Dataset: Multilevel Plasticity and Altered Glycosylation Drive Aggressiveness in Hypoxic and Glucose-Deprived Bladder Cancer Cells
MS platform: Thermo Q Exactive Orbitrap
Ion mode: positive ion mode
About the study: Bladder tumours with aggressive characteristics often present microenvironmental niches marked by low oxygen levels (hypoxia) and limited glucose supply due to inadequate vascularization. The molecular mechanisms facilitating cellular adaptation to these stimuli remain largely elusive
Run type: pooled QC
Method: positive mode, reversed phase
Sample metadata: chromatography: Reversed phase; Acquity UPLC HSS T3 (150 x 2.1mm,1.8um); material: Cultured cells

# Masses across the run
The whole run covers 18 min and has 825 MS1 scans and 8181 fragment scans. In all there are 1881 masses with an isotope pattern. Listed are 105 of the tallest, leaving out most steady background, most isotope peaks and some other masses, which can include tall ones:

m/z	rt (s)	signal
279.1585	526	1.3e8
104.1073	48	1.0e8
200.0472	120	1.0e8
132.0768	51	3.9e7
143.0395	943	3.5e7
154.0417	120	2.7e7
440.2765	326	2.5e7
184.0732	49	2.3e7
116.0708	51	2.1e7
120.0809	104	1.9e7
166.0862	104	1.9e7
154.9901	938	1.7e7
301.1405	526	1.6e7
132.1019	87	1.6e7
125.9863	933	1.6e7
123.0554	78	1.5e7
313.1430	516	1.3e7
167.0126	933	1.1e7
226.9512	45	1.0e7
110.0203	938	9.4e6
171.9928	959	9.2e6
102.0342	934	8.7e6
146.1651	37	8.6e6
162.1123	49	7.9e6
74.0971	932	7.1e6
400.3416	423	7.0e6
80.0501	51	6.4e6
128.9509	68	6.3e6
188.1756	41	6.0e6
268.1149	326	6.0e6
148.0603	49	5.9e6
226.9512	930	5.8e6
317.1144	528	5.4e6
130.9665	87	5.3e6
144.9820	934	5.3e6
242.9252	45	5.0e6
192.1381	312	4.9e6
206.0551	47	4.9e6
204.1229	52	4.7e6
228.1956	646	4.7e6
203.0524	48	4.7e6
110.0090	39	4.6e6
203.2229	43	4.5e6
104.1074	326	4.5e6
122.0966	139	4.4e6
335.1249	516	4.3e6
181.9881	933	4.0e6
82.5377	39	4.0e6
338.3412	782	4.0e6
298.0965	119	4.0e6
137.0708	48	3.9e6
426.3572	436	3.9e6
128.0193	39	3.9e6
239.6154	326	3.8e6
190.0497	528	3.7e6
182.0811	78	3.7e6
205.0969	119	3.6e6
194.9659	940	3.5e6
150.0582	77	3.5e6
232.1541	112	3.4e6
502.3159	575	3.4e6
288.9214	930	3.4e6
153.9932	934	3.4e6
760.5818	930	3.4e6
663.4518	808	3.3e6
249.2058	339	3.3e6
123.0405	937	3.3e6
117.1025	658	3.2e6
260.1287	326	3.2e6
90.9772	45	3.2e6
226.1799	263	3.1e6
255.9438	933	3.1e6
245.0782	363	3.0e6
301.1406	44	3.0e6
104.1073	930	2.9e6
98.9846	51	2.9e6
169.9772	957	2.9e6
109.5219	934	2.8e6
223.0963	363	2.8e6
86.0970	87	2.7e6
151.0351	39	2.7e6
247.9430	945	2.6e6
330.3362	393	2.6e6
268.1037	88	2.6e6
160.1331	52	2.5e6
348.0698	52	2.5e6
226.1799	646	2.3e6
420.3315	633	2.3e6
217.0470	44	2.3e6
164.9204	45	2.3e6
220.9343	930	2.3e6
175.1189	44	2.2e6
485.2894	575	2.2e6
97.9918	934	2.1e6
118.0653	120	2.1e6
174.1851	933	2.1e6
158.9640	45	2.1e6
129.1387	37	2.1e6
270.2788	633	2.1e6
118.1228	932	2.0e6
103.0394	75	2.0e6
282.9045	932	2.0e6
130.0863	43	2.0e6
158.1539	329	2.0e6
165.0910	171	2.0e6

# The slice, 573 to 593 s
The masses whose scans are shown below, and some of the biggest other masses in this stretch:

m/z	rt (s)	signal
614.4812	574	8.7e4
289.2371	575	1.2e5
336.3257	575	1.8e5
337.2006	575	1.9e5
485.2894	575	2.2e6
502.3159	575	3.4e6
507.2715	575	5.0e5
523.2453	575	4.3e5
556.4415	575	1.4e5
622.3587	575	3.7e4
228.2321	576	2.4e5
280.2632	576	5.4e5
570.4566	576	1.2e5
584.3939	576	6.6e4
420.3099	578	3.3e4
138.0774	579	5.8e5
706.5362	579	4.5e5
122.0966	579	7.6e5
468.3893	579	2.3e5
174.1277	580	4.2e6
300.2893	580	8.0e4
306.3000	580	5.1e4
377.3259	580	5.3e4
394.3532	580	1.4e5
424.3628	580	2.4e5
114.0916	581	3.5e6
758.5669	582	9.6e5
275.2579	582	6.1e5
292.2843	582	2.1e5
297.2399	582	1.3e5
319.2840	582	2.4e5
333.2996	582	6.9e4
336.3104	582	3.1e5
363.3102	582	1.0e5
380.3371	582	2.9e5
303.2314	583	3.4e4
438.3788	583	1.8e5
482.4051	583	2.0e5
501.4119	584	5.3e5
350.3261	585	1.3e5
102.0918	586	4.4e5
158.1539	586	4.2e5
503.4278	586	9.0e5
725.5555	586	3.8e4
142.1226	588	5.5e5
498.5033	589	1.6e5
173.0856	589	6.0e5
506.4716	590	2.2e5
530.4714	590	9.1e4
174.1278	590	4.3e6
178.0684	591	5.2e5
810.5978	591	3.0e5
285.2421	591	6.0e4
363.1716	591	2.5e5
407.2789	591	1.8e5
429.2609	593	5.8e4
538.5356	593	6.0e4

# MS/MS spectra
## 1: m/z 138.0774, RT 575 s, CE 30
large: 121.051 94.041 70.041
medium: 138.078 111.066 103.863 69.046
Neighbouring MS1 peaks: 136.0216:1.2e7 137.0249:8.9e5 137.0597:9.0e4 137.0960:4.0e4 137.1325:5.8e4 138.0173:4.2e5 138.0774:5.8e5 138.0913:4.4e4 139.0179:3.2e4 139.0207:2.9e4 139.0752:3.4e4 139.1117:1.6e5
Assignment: Ion C5H8N5+, likely [M+H]+ of C5H7N5; structure open.
Peak formulas, by exact mass:
- 138.078 = C5H8N5+ (precursor)
- 121.051 = C5H5N4+
- 111.066 = C4H7N4+
- 94.041 = C4H4N3+
- 69.046 = C3H5N2+

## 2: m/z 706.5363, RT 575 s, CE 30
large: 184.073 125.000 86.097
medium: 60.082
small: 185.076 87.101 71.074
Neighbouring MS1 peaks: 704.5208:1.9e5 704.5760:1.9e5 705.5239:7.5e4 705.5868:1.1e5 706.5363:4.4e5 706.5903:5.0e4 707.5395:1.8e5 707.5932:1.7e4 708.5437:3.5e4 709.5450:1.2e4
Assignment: phosphatidylcholine; PC 30:0; C38H76NO8P; [M+H]+.
Peak formulas, by exact mass:
- 184.073 = C5H15NO4P+
- 125.000 = C2H6O4P+
- 86.097 = C5H12N+
- 60.082 = C3H10N+

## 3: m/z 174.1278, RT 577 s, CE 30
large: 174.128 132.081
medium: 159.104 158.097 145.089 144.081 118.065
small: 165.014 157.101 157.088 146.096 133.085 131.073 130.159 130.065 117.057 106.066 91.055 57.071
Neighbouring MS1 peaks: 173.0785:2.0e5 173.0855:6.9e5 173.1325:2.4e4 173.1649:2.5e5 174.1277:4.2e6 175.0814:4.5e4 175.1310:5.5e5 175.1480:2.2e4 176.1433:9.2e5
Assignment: Neutral formula C12H15N ([M+H]+); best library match 2,2,4-Trimethyl-1,2-dihydroquinoline, SMILES CC1=CC(C)(C)Nc2ccccc21. Compound class: Organoheterocyclic compounds / Quinolines and derivatives.
Peak formulas, by exact mass:
- 174.128 = C12H16N+ (precursor)
- 159.104 = C11H13N+•
- 158.097 = C11H12N+
- 145.089 = C10H11N+•
- 144.081 = C10H10N+
- 132.081 = C9H10N+
- 118.065 = C8H8N+

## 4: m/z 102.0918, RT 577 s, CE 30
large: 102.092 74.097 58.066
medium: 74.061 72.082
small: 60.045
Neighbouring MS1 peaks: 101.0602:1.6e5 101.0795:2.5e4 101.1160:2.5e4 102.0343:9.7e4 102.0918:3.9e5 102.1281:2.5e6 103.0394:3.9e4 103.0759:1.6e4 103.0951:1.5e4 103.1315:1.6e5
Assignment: Composition C5H12NO+; not identified further.
Peak formulas, by exact mass:
- 102.092 = C5H12NO+ (precursor)
- 74.097 = C4H12N+
- 74.061 = C3H8NO+
- 72.082 = C4H10N+
- 58.066 = C3H8N+

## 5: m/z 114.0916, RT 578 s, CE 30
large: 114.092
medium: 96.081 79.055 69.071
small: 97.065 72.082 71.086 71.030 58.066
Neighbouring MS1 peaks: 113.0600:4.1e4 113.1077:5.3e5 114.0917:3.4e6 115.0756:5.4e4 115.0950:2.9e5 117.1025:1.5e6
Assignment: Composition C6H12NO+; not identified further.
Peak formulas, by exact mass:
- 114.092 = C6H12NO+ (precursor)
- 97.065 = C6H9O+
- 96.081 = C6H10N+
- 79.055 = C6H7+
- 72.082 = C4H10N+
- 71.086 = C5H11+
- 69.071 = C5H9+
- 58.066 = C3H8N+

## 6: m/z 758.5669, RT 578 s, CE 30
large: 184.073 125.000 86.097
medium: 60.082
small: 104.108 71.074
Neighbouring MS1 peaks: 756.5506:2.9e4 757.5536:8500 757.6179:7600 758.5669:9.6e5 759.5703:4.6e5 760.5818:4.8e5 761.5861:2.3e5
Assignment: phosphatidylcholine; PC 34:2; C42H80NO8P; [M+H]+.
Peak formulas, by exact mass:
- 184.073 = C5H15NO4P+
- 125.000 = C2H6O4P+
- 86.097 = C5H12N+
- 60.082 = C3H10N+

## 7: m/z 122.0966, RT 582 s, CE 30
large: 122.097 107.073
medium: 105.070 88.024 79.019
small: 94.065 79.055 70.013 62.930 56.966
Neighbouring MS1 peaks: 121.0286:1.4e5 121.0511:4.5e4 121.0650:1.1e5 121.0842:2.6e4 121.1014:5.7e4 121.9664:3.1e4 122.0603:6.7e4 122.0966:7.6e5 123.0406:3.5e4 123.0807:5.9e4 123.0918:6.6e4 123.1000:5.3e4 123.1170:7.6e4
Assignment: Ion C8H12N+, likely [M+H]+ of C8H11N; structure open. Likely class: Benzene and substituted derivatives.
Structure candidates for C8H11N [M+H]+, most likely first:
- 2,6-Xylidine, Cc1cccc(C)c1N 29%
- 2,5-Xylidine, Cc1ccc(C)c(N)c1 6%
- 3,5-Xylidine, Cc1cc(C)cc(N)c1 5%
- 2,3-Xylidine, Cc1cccc(N)c1C 4%
- 2,4-Dimethylaniline, Cc1ccc(N)c(C)c1 4%
- other 52%
Peak formulas, by exact mass:
- 122.097 = C8H12N+ (precursor)
- 107.073 = C7H9N+•
- 105.070 = C8H9+
- 94.065 = C6H8N+
- 79.055 = C6H7+

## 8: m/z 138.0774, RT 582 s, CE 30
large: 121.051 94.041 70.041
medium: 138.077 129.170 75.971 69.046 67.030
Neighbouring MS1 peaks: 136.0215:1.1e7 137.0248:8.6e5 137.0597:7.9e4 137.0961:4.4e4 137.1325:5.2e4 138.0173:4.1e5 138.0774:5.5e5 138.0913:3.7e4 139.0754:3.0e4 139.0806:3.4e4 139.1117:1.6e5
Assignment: Ion C5H8N5+, likely [M+H]+ of C5H7N5; structure open.
Peak formulas, by exact mass:
- 138.077 = C5H8N5+ (precursor)
- 121.051 = C5H5N4+
- 94.041 = C4H4N3+
- 69.046 = C3H5N2+
- 67.030 = C3H3N2+

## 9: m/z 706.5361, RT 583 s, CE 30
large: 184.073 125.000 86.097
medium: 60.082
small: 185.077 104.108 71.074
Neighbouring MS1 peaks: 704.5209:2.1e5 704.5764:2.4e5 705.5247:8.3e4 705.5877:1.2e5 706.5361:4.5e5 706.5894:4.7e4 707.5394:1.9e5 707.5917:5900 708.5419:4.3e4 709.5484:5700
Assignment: Lipid: PC 30:0 (C38H76NO8P, [M+H]+).
Peak formulas, by exact mass:
- 184.073 = C5H15NO4P+
- 125.000 = C2H6O4P+
- 86.097 = C5H12N+
- 60.082 = C3H10N+

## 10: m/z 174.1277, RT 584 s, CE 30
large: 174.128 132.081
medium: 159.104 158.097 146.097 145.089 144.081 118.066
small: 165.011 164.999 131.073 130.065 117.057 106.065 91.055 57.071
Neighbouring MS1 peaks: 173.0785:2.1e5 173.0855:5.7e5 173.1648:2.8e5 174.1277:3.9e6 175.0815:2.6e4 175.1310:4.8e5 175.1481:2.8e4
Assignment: Putatively 2,2,4-Trimethyl-1,2-dihydroquinoline (C12H15N, [M+H]+): CC1=CC(C)(C)Nc2ccccc21. Belongs to Quinolines and derivatives.
Peak formulas, by exact mass:
- 174.128 = C12H16N+ (precursor)
- 159.104 = C11H13N+•
- 158.097 = C11H12N+
- 146.097 = C10H12N+
- 145.089 = C10H11N+•
- 144.081 = C10H10N+
- 132.081 = C9H10N+
- 130.065 = C9H8N+
- 118.066 = C8H8N+
- 106.065 = C7H8N+
- 91.055 = C7H7+
- 57.071 = C4H9+

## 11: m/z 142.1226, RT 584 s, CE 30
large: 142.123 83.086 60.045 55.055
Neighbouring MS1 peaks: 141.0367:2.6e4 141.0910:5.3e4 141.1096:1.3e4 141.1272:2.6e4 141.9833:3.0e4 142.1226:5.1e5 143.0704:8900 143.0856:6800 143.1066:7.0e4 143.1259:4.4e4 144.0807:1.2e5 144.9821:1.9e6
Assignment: Ion C8H16NO+, likely [M+H]+ of C8H15NO; structure open.
Structure candidates for C8H15NO [M+H]+, most likely first:
- N-Cyclohexylacetamide, CC(=O)NC1CCCCC1 47%
- other 53%
Peak formulas, by exact mass:
- 142.123 = C8H16NO+ (precursor)
- 83.086 = C6H11+
- 60.045 = C2H6NO+
- 55.055 = C4H7+

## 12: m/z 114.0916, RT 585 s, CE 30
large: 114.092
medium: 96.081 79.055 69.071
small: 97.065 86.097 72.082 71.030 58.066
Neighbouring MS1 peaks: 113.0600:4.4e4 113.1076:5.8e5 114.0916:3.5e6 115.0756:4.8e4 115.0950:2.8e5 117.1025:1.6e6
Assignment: Composition C6H12NO+; not identified further.
Peak formulas, by exact mass:
- 114.092 = C6H12NO+ (precursor)
- 97.065 = C6H9O+
- 96.081 = C6H10N+
- 86.097 = C5H12N+
- 79.055 = C6H7+
- 72.082 = C4H10N+
- 69.071 = C5H9+
- 58.066 = C3H8N+

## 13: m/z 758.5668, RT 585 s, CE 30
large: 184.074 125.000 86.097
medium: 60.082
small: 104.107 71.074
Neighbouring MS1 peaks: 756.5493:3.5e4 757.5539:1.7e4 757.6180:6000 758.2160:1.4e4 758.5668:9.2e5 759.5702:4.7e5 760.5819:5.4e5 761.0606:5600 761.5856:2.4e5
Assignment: [M+H]+ of PC 34:2, C42H80NO8P (rule-based lipid annotation).
Peak formulas, by exact mass:
- 184.074 = C5H15NO4P+
- 125.000 = C2H6O4P+
- 86.097 = C5H12N+
- 60.082 = C3H10N+

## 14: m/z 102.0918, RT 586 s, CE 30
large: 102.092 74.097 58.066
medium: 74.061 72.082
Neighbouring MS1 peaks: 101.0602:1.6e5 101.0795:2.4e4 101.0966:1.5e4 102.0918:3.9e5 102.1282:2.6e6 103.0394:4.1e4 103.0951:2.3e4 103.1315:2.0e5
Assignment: Composition C5H12NO+; not identified further.
Peak formulas, by exact mass:
- 102.092 = C5H12NO+ (precursor)
- 74.097 = C4H12N+
- 74.061 = C3H8NO+
- 72.082 = C4H10N+
- 58.066 = C3H8N+

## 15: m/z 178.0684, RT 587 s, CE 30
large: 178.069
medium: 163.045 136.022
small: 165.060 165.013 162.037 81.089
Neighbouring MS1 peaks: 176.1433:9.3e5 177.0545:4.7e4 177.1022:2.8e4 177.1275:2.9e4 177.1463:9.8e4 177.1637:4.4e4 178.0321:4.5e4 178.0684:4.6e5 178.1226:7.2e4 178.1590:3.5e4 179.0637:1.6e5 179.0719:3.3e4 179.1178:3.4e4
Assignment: Ion C10H12NS+, likely [M+H]+ of C10H11NS; structure open.
Structure candidates for C10H11NS [M+H]+, most likely first:
- 2-propan-2-yl-1,3-benzothiazole, CC(C)c1nc2ccccc2s1 7%
- 2-propan-2-ylthieno[2,3-b]pyridine, CC(C)c1cc2cccnc2s1 4%
- other 89%
Peak formulas, by exact mass:
- 178.069 = C10H12NS+ (precursor)
- 163.045 = C9H9NS+•
- 162.037 = C9H8NS+
- 136.022 = C7H6NS+

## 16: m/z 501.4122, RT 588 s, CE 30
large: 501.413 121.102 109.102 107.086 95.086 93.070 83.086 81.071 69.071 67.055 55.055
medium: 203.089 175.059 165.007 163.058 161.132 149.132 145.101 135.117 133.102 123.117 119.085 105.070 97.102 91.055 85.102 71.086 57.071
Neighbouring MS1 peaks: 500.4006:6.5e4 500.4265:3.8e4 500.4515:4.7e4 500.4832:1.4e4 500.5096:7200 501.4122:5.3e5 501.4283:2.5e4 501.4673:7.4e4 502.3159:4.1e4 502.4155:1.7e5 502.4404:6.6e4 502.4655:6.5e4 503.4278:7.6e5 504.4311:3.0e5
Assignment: Small ions: 149.132 C11H17+, 145.101 C11H13+, 135.117 C10H15+, 133.102 C10H13+, 123.117 C9H15+, 121.102 C9H13+, 119.085 C9H11+, 109.102 C8H13+, 107.086 C8H11+, 105.070 C8H9+, 97.102 C7H13+, 95.086 C7H11+, 93.070 C7H9+, 91.055 C7H7+, 85.102 C6H13+, 83.086 C6H11+, 81.071 C6H9+, 71.086 C5H11+, 69.071 C5H9+, 67.055 C5H7+, 57.071 C4H9+, 55.055 C4H7+. Often a marker: 91.055 (benzyl or tropylium); isomers are possible.

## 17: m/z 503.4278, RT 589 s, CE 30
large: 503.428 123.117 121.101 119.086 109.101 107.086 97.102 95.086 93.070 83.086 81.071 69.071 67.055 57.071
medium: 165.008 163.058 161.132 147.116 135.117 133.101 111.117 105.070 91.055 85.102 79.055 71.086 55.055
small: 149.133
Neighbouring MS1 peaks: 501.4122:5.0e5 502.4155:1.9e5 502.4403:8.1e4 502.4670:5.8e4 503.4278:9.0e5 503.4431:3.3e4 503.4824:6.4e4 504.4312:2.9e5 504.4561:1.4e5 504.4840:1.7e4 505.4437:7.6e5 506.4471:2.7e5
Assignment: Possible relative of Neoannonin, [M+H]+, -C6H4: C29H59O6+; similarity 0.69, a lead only. Tentative formulas, best first: C33H59OS+ 0.31. Small ions: 149.133 C11H17+, 135.117 C10H15+, 133.101 C10H13+, 123.117 C9H15+, 121.101 C9H13+, 119.086 C9H11+, 111.117 C8H15+, 109.101 C8H13+, 107.086 C8H11+, 105.070 C8H9+, 97.102 C7H13+, 95.086 C7H11+, 93.070 C7H9+, 91.055 C7H7+, 85.102 C6H13+, 83.086 C6H11+, 81.071 C6H9+, 79.055 C6H7+, 71.086 C5H11+, 69.071 C5H9+, 67.055 C5H7+, 57.071 C4H9+, 55.055 C4H7+.

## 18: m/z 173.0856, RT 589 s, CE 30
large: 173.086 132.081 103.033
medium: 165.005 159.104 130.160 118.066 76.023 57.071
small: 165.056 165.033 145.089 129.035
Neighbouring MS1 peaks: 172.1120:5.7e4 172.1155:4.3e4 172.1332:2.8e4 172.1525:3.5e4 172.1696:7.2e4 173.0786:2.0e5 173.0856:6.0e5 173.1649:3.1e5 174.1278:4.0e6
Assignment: Ion C6H13N4S+, likely [M+H]+ of C6H12N4S; structure open.

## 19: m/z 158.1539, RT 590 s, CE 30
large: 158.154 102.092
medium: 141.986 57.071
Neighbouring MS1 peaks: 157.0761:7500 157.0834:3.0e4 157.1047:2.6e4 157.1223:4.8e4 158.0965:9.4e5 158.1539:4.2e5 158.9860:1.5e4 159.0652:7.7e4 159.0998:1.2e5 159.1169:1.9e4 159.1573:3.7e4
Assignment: Ion C9H20NO+, likely [M+H]+ of C9H19NO; structure open. The spectrum may be mixed.
Structure candidates for C9H19NO [M+H]+, most likely first:
- N-tert-butyl-2,2-dimethylpropanamide, CC(C)(C)NC(=O)C(C)(C)C 12%
- N,N-dibutylformamide, CCCCN(C=O)CCCC 6%
- 3-(tert-butylamino)pentan-2-one, CCC(NC(C)(C)C)C(C)=O 4%
- other 78%
Peak formulas, by exact mass:
- 158.154 = C9H20NO+ (precursor)
- 102.092 = C5H12NO+
- 57.071 = C4H9+

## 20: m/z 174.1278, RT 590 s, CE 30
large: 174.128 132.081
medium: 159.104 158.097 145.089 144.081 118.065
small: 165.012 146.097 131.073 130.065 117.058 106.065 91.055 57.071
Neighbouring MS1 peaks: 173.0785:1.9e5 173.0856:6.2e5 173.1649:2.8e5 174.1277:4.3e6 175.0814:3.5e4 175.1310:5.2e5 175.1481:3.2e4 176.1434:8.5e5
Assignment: [M+H]+ of 2,2,4-Trimethyl-1,2-dihydroquinoline (C12H15N); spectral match. CC1=CC(C)(C)Nc2ccccc21. Compound class: Quinolines and derivatives.
Peak formulas, by exact mass:
- 174.128 = C12H16N+ (precursor)
- 159.104 = C11H13N+•
- 158.097 = C11H12N+
- 145.089 = C10H11N+•
- 144.081 = C10H10N+
- 132.081 = C9H10N+
- 118.065 = C8H8N+

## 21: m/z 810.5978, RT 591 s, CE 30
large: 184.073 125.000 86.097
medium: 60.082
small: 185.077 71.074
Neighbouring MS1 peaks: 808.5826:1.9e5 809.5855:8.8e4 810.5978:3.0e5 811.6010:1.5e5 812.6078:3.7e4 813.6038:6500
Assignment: Fragments are those of a phosphatidylcholine. Mass fits PC 38:4, C46H84NO8P, as [M+H]+.
Peak formulas, by exact mass:
- 184.073 = C5H15NO4P+
- 125.000 = C2H6O4P+
- 86.097 = C5H12N+
- 60.082 = C3H10N+

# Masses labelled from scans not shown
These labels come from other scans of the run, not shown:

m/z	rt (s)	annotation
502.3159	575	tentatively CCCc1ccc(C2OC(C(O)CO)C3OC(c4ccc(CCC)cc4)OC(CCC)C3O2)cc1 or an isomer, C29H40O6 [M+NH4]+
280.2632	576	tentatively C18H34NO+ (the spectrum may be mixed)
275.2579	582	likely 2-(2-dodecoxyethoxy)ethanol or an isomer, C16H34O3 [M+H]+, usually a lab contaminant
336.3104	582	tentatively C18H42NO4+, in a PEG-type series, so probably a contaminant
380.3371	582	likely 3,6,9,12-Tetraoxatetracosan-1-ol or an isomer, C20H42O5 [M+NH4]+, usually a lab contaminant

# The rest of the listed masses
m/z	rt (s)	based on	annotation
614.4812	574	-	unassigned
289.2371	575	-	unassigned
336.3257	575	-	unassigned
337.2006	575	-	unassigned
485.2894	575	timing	probably [M+H]+ of the molecule that gives 502.3159 (C29H40O6)
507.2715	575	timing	probably [M+Na]+ of the molecule that gives 502.3159 (C29H40O6)
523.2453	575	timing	probably [M+K]+ of the molecule that gives 502.3159 (C29H40O6)
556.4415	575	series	likely a PEG-type polymer or detergent, one of a series with steps of C2H4O
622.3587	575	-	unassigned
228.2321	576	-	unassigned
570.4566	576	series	likely a PEG-type polymer or detergent, one of a series with steps of C2H4O
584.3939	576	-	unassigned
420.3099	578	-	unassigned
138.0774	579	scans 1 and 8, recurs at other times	probably C5H7N5 [M+H]+ (perhaps background, or a peak's tail)
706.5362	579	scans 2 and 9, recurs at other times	PC 30:0, C38H76NO8P [M+H]+ (perhaps background, or a peak's tail)
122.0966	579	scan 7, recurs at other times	probably C8H11N [M+H]+ (perhaps background, or a peak's tail)
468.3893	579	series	likely a PEG-type polymer or detergent, one of a series with steps of C2H4O
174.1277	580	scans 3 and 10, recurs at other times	putatively 2,2,4-Trimethyl-1,2-dihydroquinoline, C12H15N [M+H]+, usually a lab contaminant (perhaps background, or a peak's tail)
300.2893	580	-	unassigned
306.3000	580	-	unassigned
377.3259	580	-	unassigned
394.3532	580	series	likely a PEG-type polymer or detergent, one of a series with steps of C2H4O
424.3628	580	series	likely a PEG-type polymer or detergent, one of a series with steps of C2H4O
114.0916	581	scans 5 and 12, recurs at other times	C6H12NO+ (perhaps background, or a peak's tail)
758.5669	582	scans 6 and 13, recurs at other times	PC 34:2, C42H80NO8P [M+H]+ (perhaps background, or a peak's tail)
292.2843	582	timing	probably [M+NH4]+ of the molecule that gives 275.2579 (likely 2-(2-dodecoxyethoxy)ethanol or an isomer), usually a lab contaminant
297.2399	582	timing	probably [M+Na]+ of the molecule that gives 275.2579 (likely 2-(2-dodecoxyethoxy)ethanol or an isomer), usually a lab contaminant
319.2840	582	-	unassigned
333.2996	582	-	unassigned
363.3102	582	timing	probably [M+H]+ of the molecule that gives 380.3371 (likely 3,6,9,12-Tetraoxatetracosan-1-ol or an isomer), usually a lab contaminant
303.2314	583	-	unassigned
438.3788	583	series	likely a PEG-type polymer or detergent, one of a series with steps of C2H4O
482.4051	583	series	likely a PEG-type polymer or detergent, one of a series with steps of C2H4O
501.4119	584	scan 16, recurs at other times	unassigned (perhaps background, or a peak's tail)
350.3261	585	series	likely a PEG-type polymer or detergent, one of a series with steps of C2H4O
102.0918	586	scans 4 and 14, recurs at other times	C5H12NO+ (perhaps background, or a peak's tail)
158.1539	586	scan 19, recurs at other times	probably C9H19NO [M+H]+ (the spectrum may be mixed) (perhaps background, or a peak's tail)
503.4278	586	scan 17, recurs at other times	unassigned (perhaps background, or a peak's tail)
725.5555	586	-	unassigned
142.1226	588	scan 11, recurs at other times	probably C8H15NO [M+H]+ (perhaps background, or a peak's tail)
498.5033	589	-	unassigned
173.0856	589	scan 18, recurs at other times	probably C6H12N4S [M+H]+ (perhaps background, or a peak's tail)
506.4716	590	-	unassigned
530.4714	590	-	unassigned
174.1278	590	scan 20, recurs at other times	putatively 2,2,4-Trimethyl-1,2-dihydroquinoline, C12H15N [M+H]+, usually a lab contaminant (perhaps background, or a peak's tail)
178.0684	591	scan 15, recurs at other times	probably C10H11NS [M+H]+ (perhaps background, or a peak's tail)
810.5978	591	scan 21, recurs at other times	PC 38:4, C46H84NO8P [M+H]+ (perhaps background, or a peak's tail)
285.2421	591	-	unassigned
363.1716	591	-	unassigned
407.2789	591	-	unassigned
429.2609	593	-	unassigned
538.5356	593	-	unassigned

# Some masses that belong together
- At 575 s, 4 masses probably come from one molecule, tentatively CCCc1ccc(C2OC(C(O)CO)C3OC(c4ccc(CCC)cc4)OC(CCC)C3O2)cc1 or an isomer (C29H40O6): 502.3159 [M+NH4]+, 485.2894 [M+H]+, 507.2715 [M+Na]+ and 523.2453 [M+K]+.
- At 582 s, 3 masses probably come from one molecule, likely 2-(2-dodecoxyethoxy)ethanol or an isomer (C16H34O3), usually a lab contaminant: 275.2579 [M+H]+, 297.2399 [M+Na]+ and 292.2843 [M+NH4]+.
- At 582 s, 2 masses probably come from one molecule, likely 3,6,9,12-Tetraoxatetracosan-1-ol or an isomer (C20H42O5), usually a lab contaminant: 380.3371 [M+NH4]+ and 363.3102 [M+H]+.